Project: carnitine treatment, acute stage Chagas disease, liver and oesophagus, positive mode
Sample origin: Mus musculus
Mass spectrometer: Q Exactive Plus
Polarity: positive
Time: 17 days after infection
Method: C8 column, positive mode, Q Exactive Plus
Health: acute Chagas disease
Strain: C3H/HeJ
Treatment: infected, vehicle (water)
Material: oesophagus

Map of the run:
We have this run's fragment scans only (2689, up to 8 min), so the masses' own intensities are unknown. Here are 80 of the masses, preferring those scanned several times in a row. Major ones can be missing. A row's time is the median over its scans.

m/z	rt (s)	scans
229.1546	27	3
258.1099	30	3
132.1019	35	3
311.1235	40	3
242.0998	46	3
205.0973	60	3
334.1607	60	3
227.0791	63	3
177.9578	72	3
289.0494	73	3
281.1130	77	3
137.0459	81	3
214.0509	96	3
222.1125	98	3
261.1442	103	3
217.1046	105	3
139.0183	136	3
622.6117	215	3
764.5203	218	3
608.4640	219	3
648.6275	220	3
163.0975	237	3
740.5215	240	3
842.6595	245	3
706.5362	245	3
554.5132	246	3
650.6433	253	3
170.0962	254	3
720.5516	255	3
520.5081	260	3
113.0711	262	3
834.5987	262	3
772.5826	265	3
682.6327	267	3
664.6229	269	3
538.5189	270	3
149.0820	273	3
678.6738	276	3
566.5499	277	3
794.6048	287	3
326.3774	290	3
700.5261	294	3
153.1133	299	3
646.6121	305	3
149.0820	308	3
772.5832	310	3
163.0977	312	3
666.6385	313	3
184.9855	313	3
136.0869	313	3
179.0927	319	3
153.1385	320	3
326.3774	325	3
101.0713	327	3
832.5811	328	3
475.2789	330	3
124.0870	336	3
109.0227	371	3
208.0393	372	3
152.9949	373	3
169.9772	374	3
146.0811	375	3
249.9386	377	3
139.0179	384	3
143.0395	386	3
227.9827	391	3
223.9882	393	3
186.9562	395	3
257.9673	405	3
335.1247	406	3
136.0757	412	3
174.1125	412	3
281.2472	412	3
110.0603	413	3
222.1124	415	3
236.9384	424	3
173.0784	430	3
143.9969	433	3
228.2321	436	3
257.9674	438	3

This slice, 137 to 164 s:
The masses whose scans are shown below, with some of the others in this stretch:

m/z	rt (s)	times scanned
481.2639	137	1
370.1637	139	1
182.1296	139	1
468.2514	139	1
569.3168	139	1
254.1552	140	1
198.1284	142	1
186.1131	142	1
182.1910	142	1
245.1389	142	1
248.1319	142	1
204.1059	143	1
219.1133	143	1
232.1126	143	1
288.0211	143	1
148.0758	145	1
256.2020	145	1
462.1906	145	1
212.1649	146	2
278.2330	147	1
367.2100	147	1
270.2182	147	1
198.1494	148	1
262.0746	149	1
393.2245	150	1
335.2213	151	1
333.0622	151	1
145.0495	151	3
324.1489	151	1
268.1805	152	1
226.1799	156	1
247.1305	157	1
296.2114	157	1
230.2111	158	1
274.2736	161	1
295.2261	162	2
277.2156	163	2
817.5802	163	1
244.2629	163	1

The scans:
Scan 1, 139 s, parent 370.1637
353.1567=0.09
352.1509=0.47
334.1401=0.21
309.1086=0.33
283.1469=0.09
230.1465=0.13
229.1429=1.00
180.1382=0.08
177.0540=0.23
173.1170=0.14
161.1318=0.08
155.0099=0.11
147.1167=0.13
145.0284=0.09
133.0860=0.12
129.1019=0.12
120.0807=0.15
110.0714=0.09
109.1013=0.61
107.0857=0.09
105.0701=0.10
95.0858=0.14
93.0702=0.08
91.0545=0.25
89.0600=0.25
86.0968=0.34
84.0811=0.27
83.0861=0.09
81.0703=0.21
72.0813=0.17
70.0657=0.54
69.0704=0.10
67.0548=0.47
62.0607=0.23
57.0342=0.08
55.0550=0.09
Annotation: The ion is C14H29NO8P+. Likely class: Glycerophospholipids.
Fragment ions: 55.0550 C4H7+ | 57.0342 C3H5O+ | 62.0607 C2H8NO+ | 67.0548 C5H7+ | 69.0704 C5H9+ | 70.0657 C4H8N+ | 72.0813 C4H10N+ | 81.0703 C6H9+ | 83.0861 C6H11+ | 84.0811 C5H10N+ | 86.0968 C5H12N+ | 89.0600 C4H9O2+ | 91.0545 C7H7+ | 93.0702 C7H9+ | 95.0858 C7H11+ | 105.0701 C8H9+ | 107.0857 C8H11+ | 109.1013 C8H13+ | 120.0807 C8H10N+ | 133.0860 C6H13O3+ | 145.0284 C9H5O2+ | 147.1167 C11H15+ | 155.0099 C3H8O5P+ | 161.1318 C12H17+ | 173.1170 C9H17O3+ loss of C5H12NO5P | 177.0540 C10H9O3+ | 180.1382 C11H18NO+ | 229.1429 C12H21O4+ loss of C2H8NO4P | 309.1086 C12H22O7P+ loss of C2H7NO | 352.1509 C14H27NO7P+ loss of H2O

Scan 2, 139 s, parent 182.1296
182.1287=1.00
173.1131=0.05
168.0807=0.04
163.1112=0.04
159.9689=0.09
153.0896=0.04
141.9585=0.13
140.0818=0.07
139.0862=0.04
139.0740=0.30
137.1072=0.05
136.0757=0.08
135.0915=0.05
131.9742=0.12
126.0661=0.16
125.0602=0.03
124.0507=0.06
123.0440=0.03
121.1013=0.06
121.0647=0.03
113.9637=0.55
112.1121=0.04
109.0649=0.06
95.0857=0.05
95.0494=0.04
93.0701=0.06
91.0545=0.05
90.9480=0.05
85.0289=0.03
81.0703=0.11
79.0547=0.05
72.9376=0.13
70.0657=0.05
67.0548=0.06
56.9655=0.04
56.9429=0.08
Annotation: C9H16N3O+; most likely C9H15N3O as [M+H]+. No structure assigned.

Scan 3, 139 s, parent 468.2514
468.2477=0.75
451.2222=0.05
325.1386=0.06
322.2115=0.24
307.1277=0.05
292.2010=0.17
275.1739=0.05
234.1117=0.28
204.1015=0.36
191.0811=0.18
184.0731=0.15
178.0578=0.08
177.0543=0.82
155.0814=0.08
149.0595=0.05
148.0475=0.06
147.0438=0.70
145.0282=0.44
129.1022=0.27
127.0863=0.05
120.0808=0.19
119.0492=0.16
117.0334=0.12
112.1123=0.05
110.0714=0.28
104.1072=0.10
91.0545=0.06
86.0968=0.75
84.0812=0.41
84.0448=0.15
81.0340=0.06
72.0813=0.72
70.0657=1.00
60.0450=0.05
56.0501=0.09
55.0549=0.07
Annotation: Tentatively COc1cc(C=CC(=O)N(CCCCN)CCCNC(=O)C=Cc2ccc(O)cc2)ccc1O or a related isomer (C26H33N3O5, [M+H]+). Likely class: Cinnamic acids and derivatives.
Fragment ions: 55.0549 C4H7+ | 56.0501 C3H6N+ | 60.0450 C2H6NO+ | 70.0657 C4H8N+ | 72.0813 C4H10N+ | 81.0340 C5H5O+ | 84.0448 C4H6NO+ | 84.0812 C5H10N+ | 86.0968 C5H12N+ | 91.0545 C7H7+ | 104.1072 C5H14NO+ | 110.0714 C5H8N3+ | 112.1123 C7H14N+ | 117.0334 C8H5O+ | 119.0492 C8H7O+ | 120.0808 C8H10N+ | 127.0863 C6H11N2O+ | 129.1022 C6H13N2O+ | 145.0282 C9H5O2+ | 147.0438 C9H7O2+ | 149.0595 C9H9O2+ | 155.0814 C7H11N2O2+ | 177.0543 C10H9O3+ | 191.0811 C10H11N2O2+ | 204.1015 C12H14NO2+ | 234.1117 C13H16NO3+ | 292.2010 C16H26N3O2+ loss of C10H8O3 | 322.2115 C17H28N3O3+ loss of C9H6O2 | 451.2222 C26H31N2O5+ loss of NH3 | 468.2477 precursor
Ranked candidates for C26H33N3O5 [M+H]+: COc1cc(C=CC(=O)N(CCCCN)CCCNC(=O)C=Cc2ccc(O)cc2)ccc1O (8%) | COc1cc(C=CC(=O)NCCCCNCCCNC(=O)C=Cc2ccc(O)cc2)ccc1O (7%) | COc1cc(C=CC(=O)NCCCN(CCCCN)C(=O)C=Cc2ccc(O)cc2)ccc1O (6%) | COc1cc(C=CC(=O)NCCCNCCCCNC(=O)C=Cc2ccc(O)cc2)ccc1O (6%) | none of these (73%)

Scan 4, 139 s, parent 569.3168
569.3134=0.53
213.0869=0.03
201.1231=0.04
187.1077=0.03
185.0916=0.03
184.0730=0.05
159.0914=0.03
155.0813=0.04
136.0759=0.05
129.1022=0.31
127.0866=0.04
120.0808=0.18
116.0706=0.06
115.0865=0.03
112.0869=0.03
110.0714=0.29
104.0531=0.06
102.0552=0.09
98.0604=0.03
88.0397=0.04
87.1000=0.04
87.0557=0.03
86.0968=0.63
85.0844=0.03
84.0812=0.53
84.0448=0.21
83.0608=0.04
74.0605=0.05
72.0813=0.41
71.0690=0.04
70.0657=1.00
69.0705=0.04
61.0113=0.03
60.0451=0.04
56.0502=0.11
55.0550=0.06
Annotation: Candidate ion formulas, none certain: C27H45N4O9+ 0.08. By mass alone: 120.0808 C8H10N+, 116.0706 C5H10NO2+, 110.0714 C5H8N3+, 102.0552 C4H8NO2+, 86.0968 C5H12N+, 84.0812 C5H10N+, 84.0448 C4H6NO+, 74.0605 C3H8NO+, 72.0813 C4H10N+, 70.0657 C4H8N+, 56.0502 C3H6N+, 55.0550 C4H7+. Possible markers: 120.0808 (phenylalanine immonium), 110.0714 (histidine immonium), 84.0812 (lysine or pipecolate immonium).

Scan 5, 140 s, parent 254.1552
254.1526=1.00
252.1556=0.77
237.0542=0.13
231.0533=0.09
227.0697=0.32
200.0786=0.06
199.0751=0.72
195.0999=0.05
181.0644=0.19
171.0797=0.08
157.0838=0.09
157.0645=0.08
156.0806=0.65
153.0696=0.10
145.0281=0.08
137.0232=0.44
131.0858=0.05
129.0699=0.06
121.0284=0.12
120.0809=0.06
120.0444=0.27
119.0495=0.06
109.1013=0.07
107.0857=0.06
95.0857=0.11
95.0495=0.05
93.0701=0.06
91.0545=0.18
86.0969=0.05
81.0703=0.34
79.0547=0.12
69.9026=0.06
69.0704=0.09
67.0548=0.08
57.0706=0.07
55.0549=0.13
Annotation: By mass alone: 156.0806 C11H10N+, 131.0858 C10H11+, 129.0699 C10H9+, 120.0809 C8H10N+, 109.1013 C8H13+, 107.0857 C8H11+, 95.0857 C7H11+, 95.0495 C6H7O+, 93.0701 C7H9+, 91.0545 C7H7+, 86.0969 C5H12N+, 81.0703 C6H9+, 79.0547 C6H7+, 69.0704 C5H9+, 67.0548 C5H7+, 57.0706 C4H9+, 55.0549 C4H7+. Possible markers: 91.0545 (benzyl or tropylium).

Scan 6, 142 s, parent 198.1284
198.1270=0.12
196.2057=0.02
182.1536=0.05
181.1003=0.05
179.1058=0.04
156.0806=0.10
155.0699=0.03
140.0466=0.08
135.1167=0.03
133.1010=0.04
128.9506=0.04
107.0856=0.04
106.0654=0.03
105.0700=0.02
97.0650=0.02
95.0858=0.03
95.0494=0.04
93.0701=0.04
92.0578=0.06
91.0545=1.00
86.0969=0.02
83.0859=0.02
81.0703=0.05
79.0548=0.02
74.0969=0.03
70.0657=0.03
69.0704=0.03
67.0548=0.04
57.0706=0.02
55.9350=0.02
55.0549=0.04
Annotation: Best ion formula, uncertain: C14H16N+. A better scan would help confirm this.
Fragment ions: 81.0703 C6H9+ loss of C8H7N | 91.0545 C7H7+ loss of C7H9N | 156.0806 C11H10N+ loss of C3H6 | 198.1270 precursor

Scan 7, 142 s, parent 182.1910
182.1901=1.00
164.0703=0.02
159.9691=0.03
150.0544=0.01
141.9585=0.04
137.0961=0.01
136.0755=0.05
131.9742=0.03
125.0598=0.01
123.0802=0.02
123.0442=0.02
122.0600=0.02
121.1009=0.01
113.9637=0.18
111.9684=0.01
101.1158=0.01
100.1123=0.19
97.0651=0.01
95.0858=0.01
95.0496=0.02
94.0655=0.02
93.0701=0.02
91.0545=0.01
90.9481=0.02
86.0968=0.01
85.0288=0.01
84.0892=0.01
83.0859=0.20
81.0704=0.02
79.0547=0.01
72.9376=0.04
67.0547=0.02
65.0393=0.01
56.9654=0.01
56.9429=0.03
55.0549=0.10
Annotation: The ion is C12H24N+.
Fragment ions: 55.0549 C4H7+ loss of C8H17N | 65.0393 C5H5+ | 67.0547 C5H7+ loss of C7H17N | 79.0547 C6H7+ | 81.0704 C6H9+ loss of C6H15N | 83.0859 C6H11+ loss of C6H13N | 86.0968 C5H12N+ loss of C7H12 | 93.0701 C7H9+ | 95.0858 C7H11+ loss of C5H13N | 100.1123 C6H14N+ loss of C6H10 | 182.1901 precursor

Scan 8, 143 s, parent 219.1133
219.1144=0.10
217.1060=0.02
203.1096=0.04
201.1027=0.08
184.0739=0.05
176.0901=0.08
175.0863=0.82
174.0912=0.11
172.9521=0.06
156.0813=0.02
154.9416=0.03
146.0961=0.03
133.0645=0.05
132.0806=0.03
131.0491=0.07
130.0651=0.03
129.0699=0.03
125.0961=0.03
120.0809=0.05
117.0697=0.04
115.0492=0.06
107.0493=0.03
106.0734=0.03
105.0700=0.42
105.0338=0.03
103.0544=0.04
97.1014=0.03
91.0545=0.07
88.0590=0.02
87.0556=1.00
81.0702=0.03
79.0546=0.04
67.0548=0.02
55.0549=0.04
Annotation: C12H15N2O2+; most likely C12H14N2O2 as [M+H]+. No structure assigned.
Fragment ions: 87.0556 C3H7N2O+ loss of C9H8O | 91.0545 C7H7+ loss of C5H8N2O2 | 103.0544 C8H7+ loss of C4H8N2O2 | 105.0700 C8H9+ loss of C4H6N2O2 | 117.0697 C9H9+ loss of C3H6N2O2 | 120.0809 C8H10N+ loss of C4H5NO2 | 131.0491 C9H7O+ loss of C3H8N2O | 133.0645 C9H9O+ loss of C3H6N2O | 174.0912 C11H12NO+ loss of CH3NO | 175.0863 C10H11N2O+ loss of C2H4O | 201.1027 C12H13N2O+ loss of H2O | 219.1144 precursor

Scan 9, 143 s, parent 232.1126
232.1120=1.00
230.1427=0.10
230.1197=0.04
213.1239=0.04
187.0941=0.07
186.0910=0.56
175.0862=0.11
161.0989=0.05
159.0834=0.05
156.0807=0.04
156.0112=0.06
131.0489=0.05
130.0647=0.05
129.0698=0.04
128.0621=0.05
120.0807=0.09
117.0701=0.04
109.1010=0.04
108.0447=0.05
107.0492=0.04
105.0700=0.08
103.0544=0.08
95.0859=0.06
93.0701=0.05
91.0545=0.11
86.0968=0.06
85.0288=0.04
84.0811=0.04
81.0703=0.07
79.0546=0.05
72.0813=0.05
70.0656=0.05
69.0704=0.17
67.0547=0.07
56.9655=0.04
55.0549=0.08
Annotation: Candidate ion formulas, none certain: C14H15FNO+ 0.32. By mass alone: 109.1010 C8H13+, 95.0859 C7H11+, 93.0701 C7H9+, 86.0968 C5H12N+, 85.0288 C4H5O2+, 84.0811 C5H10N+, 81.0703 C6H9+, 79.0546 C6H7+, 72.0813 C4H10N+, 70.0656 C4H8N+, 69.0704 C5H9+, 67.0547 C5H7+, 55.0549 C4H7+.

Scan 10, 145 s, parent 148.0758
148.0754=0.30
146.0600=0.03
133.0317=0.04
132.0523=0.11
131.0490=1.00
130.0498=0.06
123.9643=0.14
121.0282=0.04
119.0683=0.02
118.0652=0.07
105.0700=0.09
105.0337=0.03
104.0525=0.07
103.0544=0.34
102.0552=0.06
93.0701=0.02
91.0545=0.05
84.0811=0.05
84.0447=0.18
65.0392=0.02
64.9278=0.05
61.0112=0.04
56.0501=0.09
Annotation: Best ion formula, uncertain: C9H10NO+.
Fragment ions: 56.0501 C3H6N+ loss of C6H4O | 84.0447 C4H6NO+ loss of C5H4 | 91.0545 C7H7+ loss of C2H3NO | 103.0544 C8H7+ loss of CH3NO | 105.0700 C8H9+ loss of HNCO | 118.0652 C8H8N+ loss of CH2O | 131.0490 C9H7O+ loss of NH3 | 148.0754 precursor

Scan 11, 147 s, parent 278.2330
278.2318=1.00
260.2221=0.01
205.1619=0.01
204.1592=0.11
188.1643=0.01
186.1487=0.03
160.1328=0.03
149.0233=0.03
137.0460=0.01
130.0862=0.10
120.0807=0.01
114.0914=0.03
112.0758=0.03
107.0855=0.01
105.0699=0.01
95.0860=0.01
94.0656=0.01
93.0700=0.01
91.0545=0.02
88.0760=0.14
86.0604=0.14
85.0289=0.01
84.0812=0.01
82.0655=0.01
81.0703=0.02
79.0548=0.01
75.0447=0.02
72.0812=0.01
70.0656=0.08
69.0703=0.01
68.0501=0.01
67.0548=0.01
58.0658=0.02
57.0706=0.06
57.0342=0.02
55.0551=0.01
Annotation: C14H32NO4+; most likely C14H31NO4 as [M+H]+. No structure assigned.
Fragment ions: 55.0551 C4H7+ | 57.0342 C3H5O+ | 57.0706 C4H9+ | 58.0658 C3H8N+ | 67.0548 C5H7+ | 68.0501 C4H6N+ | 69.0703 C5H9+ | 70.0656 C4H8N+ | 72.0812 C4H10N+ | 75.0447 C3H7O2+ | 79.0548 C6H7+ | 81.0703 C6H9+ | 82.0655 C5H8N+ | 84.0812 C5H10N+ | 85.0289 C4H5O2+ | 86.0604 C4H8NO+ | 88.0760 C4H10NO+ loss of C10H22O3 | 91.0545 C7H7+ | 93.0700 C7H9+ | 94.0656 C6H8N+ | 95.0860 C7H11+ | 105.0699 C8H9+ | 107.0855 C8H11+ | 112.0758 C6H10NO+ | 114.0914 C6H12NO+ | 120.0807 C8H10N+ | 130.0862 C6H12NO2+ | 160.1328 C8H18NO2+ loss of C6H14O2 | 188.1643 C10H22NO2+ loss of C4H10O2 | 204.1592 C10H22NO3+ loss of C4H10O | 260.2221 C14H30NO3+ loss of H2O | 278.2318 precursor
Ranked candidates for C14H31NO4 [M+H]+: 1-butoxy-3-[(3-butoxy-2-hydroxypropyl)amino]propan-2-ol, CCCCOCC(O)CNCC(O)COCCCC (44%) | none of these (56%)

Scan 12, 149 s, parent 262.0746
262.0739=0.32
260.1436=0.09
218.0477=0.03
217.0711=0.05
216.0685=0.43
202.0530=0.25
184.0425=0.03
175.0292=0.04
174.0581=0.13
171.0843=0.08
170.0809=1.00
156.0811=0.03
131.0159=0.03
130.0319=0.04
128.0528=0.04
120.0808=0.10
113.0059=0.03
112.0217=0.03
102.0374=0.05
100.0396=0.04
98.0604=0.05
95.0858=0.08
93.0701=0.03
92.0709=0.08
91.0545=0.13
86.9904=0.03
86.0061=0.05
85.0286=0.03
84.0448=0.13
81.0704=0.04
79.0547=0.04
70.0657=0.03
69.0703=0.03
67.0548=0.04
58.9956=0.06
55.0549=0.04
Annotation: The ion is C10H16NO5S+.
Fragment ions: 58.9956 C2H3S+ | 81.0704 C6H9+ loss of C4H7NO5S | 84.0448 C4H6NO+ loss of C6H10O4S | 86.0061 C3H4NS+ loss of C7H12O5 | 91.0545 C7H7+ loss of C3H9NO5S | 92.0709 C3H10NO2+ loss of C7H6O3S | 95.0858 C7H11+ loss of C3H5NO5S | 98.0604 C5H8NO+ loss of C5H8O4S | 102.0374 C4H8NS+ loss of C6H8O5 | 120.0808 C8H10N+ loss of C2H6O5S | 130.0319 C5H8NOS+ loss of C5H8O4 | 170.0809 C8H12NO3+ loss of C2H4O2S | 174.0581 C7H12NO2S+ loss of C3H4O3 | 202.0530 C8H12NO3S+ loss of C2H4O2 | 216.0685 C9H14NO3S+ loss of CH2O2 | 262.0739 precursor
Ranked candidates for C10H17NO6S [M+H-H2O]+: O=C(O)CCCC(NC(CCS)C(=O)O)C(=O)O (6%) | CSCCC(NC(CCC(=O)O)C(=O)O)C(=O)O (4%) | none of these (90%)

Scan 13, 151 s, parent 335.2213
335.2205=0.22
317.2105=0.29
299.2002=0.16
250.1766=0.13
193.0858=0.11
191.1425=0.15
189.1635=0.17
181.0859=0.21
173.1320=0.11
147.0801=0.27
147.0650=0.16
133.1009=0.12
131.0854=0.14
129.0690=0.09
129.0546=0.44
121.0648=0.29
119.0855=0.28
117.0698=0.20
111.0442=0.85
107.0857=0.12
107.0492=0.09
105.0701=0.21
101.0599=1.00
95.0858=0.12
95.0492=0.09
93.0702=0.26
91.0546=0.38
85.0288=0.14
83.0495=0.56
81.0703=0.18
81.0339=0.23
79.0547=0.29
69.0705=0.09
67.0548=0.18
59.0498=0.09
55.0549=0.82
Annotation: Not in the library, but it fragments like a known compound (CCC=CCC(O)C=CC1C(O)CC2OC(=CCCCC(=O)O)CC21) offset by -15.9949 = -O. 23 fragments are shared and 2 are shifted. So [M+H]+ of C20H30O4. The link is tentative.
Fragment ions: 55.0549 C4H7+ | 67.0548 C5H7+ | 69.0705 C5H9+ | 79.0547 C6H7+ | 81.0703 C6H9+ | 83.0495 C5H7O+ | 91.0546 C7H7+ | 93.0702 C7H9+ | 95.0492 C6H7O+ | 95.0858 C7H11+ | 101.0599 C5H9O2+ | 105.0701 C8H9+ | 107.0857 C8H11+ | 111.0442 C6H7O2+ | 117.0698 C9H9+ | 119.0855 C9H11+ | 121.0648 C8H9O+ | 129.0546 C6H9O3+ | 131.0854 C10H11+ | 147.0650 C6H11O4+ loss of C14H20 | 147.0801 C10H11O+ loss of C10H20O3 | 181.0859 C10H13O3+ loss of C10H18O | 299.2002 C20H27O2+ loss of 2 H2O | 317.2105 C20H29O3+ loss of H2O | 335.2205 precursor

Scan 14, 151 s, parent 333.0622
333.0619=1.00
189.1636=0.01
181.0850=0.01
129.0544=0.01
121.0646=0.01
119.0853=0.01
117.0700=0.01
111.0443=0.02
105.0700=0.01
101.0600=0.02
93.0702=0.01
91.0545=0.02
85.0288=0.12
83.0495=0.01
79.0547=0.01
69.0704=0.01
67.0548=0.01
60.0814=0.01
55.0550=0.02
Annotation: Candidate ion formulas, none certain: C12H14N4NaO4S+ 0.11. By mass alone: 119.0853 C9H11+, 117.0700 C9H9+, 111.0443 C6H7O2+, 105.0700 C8H9+, 101.0600 C5H9O2+, 93.0702 C7H9+, 91.0545 C7H7+, 85.0288 C4H5O2+, 83.0495 C5H7O+, 79.0547 C6H7+, 69.0704 C5H9+, 67.0548 C5H7+, 60.0814 C3H10N+, 55.0550 C4H7+. Possible markers: 91.0545 (benzyl or tropylium), 85.0288 (the acylcarnitine marker).

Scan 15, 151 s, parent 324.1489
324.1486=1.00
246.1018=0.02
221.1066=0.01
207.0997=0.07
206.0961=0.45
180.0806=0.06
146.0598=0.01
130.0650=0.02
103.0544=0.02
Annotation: C22H18N3+; most likely C22H17N3 as [M+H]+. No structure assigned.
Fragment ions: 103.0544 C8H7+ | 130.0650 C9H8N+ loss of C13H10N2 | 180.0806 C13H10N+ loss of C9H8N2 | 206.0961 C15H12N+ loss of C7H6N2 | 324.1486 precursor
Ranked candidates for C22H17N3 [M+H]+: C(=Cc1nnc(-c2ccccc2)n1-c1ccccc1)c1ccccc1 (in silico) (17%) | none of these (83%)

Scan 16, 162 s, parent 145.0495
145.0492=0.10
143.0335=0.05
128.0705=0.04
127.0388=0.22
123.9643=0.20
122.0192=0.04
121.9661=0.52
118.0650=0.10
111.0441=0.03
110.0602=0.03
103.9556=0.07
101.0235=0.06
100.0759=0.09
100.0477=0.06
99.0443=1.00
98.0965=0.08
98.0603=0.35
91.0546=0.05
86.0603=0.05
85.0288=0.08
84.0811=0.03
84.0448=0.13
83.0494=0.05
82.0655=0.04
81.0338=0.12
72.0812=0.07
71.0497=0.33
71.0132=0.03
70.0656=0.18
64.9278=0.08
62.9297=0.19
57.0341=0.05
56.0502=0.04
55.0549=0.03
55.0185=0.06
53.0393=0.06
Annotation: Mass differences fit H2O to 127.0388, CH2O2 to 99.0443, CH2O2 + H2O to 81.0338, C2H2O3 to 71.0497. By mass alone: 101.0235 C4H5O3+, 99.0443 C5H7O2+, 85.0288 C4H5O2+, 84.0448 C4H6NO+, 81.0338 C5H5O+, 71.0497 C4H7O+, 57.0341 C3H5O+, 55.0185 C3H3O+, 53.0393 C4H5+.

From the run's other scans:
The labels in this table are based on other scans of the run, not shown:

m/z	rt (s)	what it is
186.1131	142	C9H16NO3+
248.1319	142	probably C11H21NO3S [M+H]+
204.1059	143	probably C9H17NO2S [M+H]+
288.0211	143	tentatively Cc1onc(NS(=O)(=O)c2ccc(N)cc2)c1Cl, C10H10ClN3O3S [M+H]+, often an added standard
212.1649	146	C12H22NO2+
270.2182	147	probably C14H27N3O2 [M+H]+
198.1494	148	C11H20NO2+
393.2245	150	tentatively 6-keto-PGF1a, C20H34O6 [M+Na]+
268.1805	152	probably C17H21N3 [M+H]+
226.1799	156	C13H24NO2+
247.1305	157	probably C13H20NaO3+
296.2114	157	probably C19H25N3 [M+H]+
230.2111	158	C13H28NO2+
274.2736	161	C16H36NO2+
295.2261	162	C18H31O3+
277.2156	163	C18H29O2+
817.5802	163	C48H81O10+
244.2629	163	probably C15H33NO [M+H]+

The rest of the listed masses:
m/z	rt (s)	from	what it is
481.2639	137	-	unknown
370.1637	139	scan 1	C14H29NO8P+
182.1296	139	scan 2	probably C9H15N3O [M+H]+
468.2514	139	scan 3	tentatively COc1cc(C=CC(=O)N(CCCCN)CCCNC(=O)C=Cc2ccc(O)cc2)ccc1O or an isomer, C26H33N3O5 [M+H]+
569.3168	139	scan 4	unknown
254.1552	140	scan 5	unknown
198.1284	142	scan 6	tentatively C14H16N+
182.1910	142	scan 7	C12H24N+
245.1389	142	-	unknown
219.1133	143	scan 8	probably C12H14N2O2 [M+H]+
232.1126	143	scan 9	unknown
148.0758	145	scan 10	tentatively C9H10NO+
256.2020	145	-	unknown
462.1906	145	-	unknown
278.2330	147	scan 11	probably C14H31NO4 [M+H]+
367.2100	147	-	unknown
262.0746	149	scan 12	C10H16NO5S+
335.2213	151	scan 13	probably C20H30O4 [M+H]+
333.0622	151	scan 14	unknown
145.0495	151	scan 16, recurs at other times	unknown (perhaps background, or a peak's tail)
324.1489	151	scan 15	probably C22H17N3 [M+H]+